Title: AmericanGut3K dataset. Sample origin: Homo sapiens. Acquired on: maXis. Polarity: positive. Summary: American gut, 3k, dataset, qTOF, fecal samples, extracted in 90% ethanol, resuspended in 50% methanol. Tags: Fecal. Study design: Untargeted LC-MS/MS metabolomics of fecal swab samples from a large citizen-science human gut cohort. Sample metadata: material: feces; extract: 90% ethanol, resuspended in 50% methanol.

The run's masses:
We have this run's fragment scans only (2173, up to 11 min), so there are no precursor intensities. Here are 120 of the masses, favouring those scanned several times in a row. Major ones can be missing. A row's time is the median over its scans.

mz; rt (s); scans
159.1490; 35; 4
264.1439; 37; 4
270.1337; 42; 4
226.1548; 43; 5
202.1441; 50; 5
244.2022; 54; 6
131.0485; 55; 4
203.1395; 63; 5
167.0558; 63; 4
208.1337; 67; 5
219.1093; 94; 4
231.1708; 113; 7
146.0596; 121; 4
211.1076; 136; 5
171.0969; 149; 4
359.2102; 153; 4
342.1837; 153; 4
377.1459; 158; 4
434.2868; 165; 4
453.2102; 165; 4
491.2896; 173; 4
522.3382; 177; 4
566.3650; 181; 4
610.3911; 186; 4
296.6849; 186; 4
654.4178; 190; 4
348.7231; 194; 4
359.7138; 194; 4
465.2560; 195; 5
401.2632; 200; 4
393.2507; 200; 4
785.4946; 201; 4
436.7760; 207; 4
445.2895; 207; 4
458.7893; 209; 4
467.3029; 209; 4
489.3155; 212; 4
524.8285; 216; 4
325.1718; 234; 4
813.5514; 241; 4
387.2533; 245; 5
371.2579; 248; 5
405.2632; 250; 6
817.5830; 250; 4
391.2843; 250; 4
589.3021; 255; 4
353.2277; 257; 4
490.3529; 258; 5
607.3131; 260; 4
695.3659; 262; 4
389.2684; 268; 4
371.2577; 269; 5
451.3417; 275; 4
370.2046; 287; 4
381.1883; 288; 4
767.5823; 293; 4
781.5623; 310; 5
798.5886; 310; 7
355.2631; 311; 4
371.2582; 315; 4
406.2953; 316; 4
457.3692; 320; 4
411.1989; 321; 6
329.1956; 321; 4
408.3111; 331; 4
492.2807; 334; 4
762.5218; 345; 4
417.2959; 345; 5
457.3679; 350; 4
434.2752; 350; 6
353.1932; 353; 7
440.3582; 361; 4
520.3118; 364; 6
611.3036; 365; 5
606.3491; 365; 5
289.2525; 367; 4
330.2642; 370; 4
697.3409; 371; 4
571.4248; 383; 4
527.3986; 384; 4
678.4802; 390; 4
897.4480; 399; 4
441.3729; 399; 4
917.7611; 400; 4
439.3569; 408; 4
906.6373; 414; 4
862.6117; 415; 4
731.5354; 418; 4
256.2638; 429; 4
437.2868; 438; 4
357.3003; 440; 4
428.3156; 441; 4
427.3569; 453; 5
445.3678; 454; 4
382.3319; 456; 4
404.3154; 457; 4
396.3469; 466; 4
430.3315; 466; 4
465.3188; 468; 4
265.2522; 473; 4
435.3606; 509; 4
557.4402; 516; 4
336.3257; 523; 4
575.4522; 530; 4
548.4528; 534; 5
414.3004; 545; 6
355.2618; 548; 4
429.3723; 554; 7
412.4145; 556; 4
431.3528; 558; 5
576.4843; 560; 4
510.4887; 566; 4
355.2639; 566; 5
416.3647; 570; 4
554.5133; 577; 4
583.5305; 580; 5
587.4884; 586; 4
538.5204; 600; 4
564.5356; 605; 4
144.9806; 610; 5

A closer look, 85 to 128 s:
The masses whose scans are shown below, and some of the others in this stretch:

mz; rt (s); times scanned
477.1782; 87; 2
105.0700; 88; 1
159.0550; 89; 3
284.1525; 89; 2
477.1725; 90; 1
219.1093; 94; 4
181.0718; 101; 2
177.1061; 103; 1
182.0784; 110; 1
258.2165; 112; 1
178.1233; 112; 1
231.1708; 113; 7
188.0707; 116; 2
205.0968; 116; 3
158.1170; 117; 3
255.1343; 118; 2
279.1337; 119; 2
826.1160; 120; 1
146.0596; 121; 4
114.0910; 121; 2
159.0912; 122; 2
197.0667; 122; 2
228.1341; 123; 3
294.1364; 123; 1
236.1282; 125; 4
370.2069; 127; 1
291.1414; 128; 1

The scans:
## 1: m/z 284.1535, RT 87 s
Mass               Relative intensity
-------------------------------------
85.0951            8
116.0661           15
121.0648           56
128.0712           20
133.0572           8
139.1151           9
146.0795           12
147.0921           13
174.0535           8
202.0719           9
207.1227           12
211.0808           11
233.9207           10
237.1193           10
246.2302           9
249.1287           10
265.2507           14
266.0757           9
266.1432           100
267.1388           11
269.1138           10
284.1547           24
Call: Mass differences fit H2O to 266.1432. By mass alone: 121.0648 C8H9O+. No formula scored well. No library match.

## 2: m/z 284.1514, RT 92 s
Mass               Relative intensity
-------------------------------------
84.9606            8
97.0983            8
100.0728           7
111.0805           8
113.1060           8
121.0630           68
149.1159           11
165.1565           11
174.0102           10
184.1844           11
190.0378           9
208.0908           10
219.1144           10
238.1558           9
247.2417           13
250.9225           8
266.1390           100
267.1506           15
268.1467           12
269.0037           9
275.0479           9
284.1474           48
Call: By mass alone: 111.0805 C7H11O+. No formula scored well. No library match.

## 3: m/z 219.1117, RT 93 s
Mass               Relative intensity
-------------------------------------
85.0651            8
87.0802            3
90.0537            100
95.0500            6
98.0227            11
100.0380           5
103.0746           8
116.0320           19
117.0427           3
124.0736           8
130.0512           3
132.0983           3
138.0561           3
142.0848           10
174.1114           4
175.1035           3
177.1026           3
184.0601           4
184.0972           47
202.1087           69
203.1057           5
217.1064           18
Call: Tentative composition C12H15N2O2+. This scan alone may not settle the call.

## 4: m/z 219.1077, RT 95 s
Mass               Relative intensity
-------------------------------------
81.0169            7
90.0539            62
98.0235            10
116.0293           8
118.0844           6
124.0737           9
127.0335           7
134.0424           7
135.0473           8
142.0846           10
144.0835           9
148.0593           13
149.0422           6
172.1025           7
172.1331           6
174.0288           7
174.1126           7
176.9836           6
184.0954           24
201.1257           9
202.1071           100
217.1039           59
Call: By mass alone: 98.0235 C4H4NO2+. No formula scored well. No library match.

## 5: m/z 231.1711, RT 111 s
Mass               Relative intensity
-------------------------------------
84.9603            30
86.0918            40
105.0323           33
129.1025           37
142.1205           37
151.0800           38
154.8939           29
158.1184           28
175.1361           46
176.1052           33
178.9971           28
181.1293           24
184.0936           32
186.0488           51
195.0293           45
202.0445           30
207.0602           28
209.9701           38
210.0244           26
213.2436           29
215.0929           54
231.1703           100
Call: Composition C11H23N2O3+; not identified further. This scan alone may not settle the call.

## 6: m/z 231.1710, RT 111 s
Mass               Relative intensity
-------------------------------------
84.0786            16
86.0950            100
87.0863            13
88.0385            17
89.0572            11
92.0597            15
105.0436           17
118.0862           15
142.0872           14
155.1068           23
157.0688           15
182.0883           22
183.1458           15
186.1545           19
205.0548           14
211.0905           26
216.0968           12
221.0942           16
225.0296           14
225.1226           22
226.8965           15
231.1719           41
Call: Composition C11H23N2O3+; not identified further. This scan alone may not settle the call.

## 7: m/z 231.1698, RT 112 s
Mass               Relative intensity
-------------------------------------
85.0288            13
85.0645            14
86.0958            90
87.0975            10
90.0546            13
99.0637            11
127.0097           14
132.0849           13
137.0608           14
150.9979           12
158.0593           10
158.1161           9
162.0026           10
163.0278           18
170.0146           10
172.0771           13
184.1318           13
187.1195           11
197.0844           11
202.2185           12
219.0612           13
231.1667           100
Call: By mass alone: 90.0546 C3H8NO2+, 86.0958 C5H12N+, 85.0645 C5H9O+, 85.0288 C4H5O2+. No formula scored well. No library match.

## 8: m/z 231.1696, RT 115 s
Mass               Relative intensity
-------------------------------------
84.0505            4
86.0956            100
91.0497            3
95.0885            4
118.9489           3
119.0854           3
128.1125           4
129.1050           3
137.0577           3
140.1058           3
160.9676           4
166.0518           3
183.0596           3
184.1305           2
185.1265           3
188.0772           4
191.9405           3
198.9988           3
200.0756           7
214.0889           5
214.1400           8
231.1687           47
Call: Ion C11H23N2O3+, likely [M+H]+ of C11H22N2O3; structure open. Likely class: Carboxylic acids and derivatives.
Peak assignments: 231.1687 C11H23N2O3+ (precursor); 86.0956 C5H12N+

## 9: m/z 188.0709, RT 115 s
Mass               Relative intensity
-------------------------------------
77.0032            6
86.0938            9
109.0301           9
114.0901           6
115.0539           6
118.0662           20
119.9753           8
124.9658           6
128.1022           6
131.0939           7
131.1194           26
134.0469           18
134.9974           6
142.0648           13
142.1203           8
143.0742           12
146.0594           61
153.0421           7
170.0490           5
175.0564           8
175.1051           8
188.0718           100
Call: Mass differences fit C2H2O to 146.0594, CH2O2 to 142.0648. By mass alone: 142.0648 C10H8N+, 115.0539 C9H7+. No formula scored well. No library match.

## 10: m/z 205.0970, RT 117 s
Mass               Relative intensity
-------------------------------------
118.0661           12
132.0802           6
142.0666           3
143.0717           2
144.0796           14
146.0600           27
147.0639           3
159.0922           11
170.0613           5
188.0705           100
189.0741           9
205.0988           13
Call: [M+H]+ of Tryptophan (C11H12N2O2); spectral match. NC(Cc1c[nH]c2ccccc12)C(=O)O The isomer O=C(O)CNCc1c[nH]c2ccccc12 fits about as well. Class: Indoles and derivatives.
Peak assignments: 205.0988 C11H13N2O2+ (precursor); 188.0705 C11H10NO2+ loss of NH3; 159.0922 C10H11N2+ loss of CH2O2; 146.0600 C9H8NO+ loss of C2H5NO; 144.0796 C10H10N+ loss of CH3NO2; 132.0802 C9H10N+ loss of C2H3NO2

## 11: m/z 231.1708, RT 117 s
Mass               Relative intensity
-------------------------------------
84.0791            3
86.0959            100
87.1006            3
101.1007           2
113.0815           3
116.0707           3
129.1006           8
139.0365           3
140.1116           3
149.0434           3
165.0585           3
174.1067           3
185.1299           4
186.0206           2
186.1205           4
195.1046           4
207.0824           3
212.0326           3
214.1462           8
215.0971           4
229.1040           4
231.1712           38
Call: Ion C11H23N2O3+, likely [M+H]+ of C11H22N2O3; structure open. Likely class: Carboxylic acids and derivatives.
Peak assignments: 231.1712 C11H23N2O3+ (precursor); 86.0959 C5H12N+

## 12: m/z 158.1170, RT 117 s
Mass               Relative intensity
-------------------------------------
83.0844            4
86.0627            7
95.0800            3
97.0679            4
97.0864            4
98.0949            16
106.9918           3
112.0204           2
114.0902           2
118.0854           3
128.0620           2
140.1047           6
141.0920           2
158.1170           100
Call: Tentative composition C8H16NO2+.

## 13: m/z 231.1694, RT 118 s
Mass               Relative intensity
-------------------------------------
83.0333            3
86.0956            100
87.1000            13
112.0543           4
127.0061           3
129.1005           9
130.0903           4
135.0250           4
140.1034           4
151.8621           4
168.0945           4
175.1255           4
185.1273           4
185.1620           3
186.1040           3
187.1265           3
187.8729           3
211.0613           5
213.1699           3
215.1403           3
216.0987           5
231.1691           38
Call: Ion C11H23N2O3+, likely [M+H]+ of C11H22N2O3; structure open. Likely class: Carboxylic acids and derivatives. This scan alone may not settle the call.
Candidates for C11H22N2O3 [M+H]+, with the chance of each: CCCCNCC(=O)NC(C(=O)O)C(C)C: 27%; Leucylvaline, CC(C)CC(N)C(=O)NC(C(=O)O)C(C)C: 10%; H-Ile-Val-OH, CCC(C)C(N)C(=O)NC(C(=O)O)C(C)C: 6%; Valylleucine, CC(C)CC(NC(=O)C(N)C(C)C)C(=O)O: 3%; other: 54%
Peak assignments: 231.1691 C11H23N2O3+ (precursor); 185.1273 C9H17N2O2+ loss of C2H6O; 86.0956 C5H12N+

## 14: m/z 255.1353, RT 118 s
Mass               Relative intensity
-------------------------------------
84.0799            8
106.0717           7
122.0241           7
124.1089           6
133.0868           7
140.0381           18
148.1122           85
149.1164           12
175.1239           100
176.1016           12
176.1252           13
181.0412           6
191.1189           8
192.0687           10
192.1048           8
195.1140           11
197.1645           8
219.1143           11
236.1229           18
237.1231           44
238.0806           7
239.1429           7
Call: Mass differences fit H2O to 237.1231, 2 H2O to 219.1143, C2H4O2 to 195.1140. By mass alone: 148.1122 C10H14N+. No formula scored well. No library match.

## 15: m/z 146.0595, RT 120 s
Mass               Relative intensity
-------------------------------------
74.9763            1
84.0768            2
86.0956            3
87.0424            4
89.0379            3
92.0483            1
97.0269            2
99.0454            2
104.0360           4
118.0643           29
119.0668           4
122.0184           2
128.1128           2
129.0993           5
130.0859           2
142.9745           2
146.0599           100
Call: Composition C9H8NO+; not identified further. This scan alone may not settle the call.
Peak assignments: 146.0599 C9H8NO+ (precursor); 118.0643 C8H8N+ loss of CO; 92.0483 C6H6N+ loss of C3H2O; 89.0379 C7H5+ loss of C2H3NO

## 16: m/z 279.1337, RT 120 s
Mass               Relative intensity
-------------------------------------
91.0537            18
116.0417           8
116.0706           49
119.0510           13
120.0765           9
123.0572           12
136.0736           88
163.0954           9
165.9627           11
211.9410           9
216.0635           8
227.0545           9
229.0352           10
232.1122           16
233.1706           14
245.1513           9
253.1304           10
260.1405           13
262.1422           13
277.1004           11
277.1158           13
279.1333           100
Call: [M+H]+ of C14H18N2O4; a weak lead is tyrosyl-proline, NC(Cc1ccc(O)cc1)C(=O)N1CCCC1C(=O)O or something close to it. Likely class: Carboxylic acids and derivatives.
Candidates for C14H18N2O4 [M+H]+, with the chance of each: tyrosyl-proline, NC(Cc1ccc(O)cc1)C(=O)N1CCCC1C(=O)O: 23%; other: 77%
Peak assignments: 279.1333 C14H19N2O4+ (precursor); 253.1304 C13H19NO4+•; 163.0954 C7H15O4+; 116.0706 C5H10NO2+; 91.0537 C7H7+

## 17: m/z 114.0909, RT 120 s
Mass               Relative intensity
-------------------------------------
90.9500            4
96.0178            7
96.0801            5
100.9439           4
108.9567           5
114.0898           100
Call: Tentative composition C6H12NO+. This scan alone may not settle the call.

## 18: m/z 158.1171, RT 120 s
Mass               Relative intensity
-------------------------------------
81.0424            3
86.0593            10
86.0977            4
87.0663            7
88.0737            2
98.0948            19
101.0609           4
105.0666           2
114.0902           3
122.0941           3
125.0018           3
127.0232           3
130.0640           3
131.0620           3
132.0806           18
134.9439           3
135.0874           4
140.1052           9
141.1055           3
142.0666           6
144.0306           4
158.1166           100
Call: Tentative composition C8H16NO2+. This scan alone may not settle the call.

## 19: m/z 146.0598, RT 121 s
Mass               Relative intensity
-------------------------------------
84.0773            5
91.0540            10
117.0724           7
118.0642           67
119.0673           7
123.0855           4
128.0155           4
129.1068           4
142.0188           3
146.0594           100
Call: Composition C9H8NO+; not identified further. Likely class: Indoles and derivatives. This scan alone may not settle the call.
Peak assignments: 146.0594 C9H8NO+ (precursor); 118.0642 C8H8N+ loss of CO; 91.0540 C7H7+ loss of C2HNO

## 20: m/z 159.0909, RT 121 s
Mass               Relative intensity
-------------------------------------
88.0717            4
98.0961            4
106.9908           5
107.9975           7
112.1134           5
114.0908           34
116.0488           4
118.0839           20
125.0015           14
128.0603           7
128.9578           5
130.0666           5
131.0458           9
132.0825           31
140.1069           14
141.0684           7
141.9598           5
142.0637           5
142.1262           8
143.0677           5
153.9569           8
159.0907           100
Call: Tentative composition C10H11N2+. This scan alone may not settle the call.

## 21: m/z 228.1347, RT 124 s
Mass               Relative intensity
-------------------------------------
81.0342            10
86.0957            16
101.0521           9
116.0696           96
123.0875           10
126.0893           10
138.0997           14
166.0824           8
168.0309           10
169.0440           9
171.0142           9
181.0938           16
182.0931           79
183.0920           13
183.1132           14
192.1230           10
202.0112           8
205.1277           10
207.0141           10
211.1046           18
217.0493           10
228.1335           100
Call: Mass differences fit CH3NO to 183.1132, C2H6O to 182.0931. By mass alone: 86.0957 C5H12N+. No formula scored well. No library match.

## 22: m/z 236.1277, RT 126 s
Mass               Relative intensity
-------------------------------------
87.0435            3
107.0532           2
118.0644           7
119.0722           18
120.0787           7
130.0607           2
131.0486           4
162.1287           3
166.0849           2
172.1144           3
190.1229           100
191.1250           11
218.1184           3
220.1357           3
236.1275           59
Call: Ion C13H18NO3+, likely [M+H]+ of C13H17NO3; structure open. Likely class: Carboxylic acids and derivatives. This scan alone may not settle the call.
Candidates for C13H17NO3 [M+H]+, with the chance of each: CC(=O)C(C)NC(Cc1ccccc1)C(=O)O (in silico): 15%; other: 85%
Peak assignments: 236.1275 C13H18NO3+ (precursor); 190.1229 C12H16NO+ loss of CH2O2; 119.0722 C8H9N+•; 118.0644 C8H8N+

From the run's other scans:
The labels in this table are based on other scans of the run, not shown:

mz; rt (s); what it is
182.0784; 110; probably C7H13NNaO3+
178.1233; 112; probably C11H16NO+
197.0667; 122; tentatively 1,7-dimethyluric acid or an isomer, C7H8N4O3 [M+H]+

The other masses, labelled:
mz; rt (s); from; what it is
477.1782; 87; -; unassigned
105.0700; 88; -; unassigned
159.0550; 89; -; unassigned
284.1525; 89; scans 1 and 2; unassigned
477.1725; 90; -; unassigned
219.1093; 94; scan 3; tentatively C12H15N2O2+
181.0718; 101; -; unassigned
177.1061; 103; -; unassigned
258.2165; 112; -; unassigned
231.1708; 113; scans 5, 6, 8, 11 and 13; probably C11H22N2O3 [M+H]+
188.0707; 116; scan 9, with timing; probably [M+H-NH3]+ of the molecule that gives 205.0968 (putatively Tryptophan or an isomer)
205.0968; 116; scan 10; putatively Tryptophan or an isomer, C11H12N2O2 [M+H]+
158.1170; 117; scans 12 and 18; tentatively C8H16NO2+
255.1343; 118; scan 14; unassigned
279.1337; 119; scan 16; tentatively tyrosyl-proline or an isomer, C14H18N2O4 [M+H]+
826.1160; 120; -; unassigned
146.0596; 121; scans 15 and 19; probably C9H8NO+
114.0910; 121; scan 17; tentatively C6H12NO+
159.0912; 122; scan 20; tentatively C10H11N2+
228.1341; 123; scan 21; unassigned
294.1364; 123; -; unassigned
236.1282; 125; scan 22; probably C13H17NO3 [M+H]+
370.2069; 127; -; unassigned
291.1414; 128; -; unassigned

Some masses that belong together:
- At 116 s, 2 masses probably come from one molecule, putatively Tryptophan or an isomer (C11H12N2O2): 205.0968 [M+H]+ and 188.0707 [M+H-NH3]+.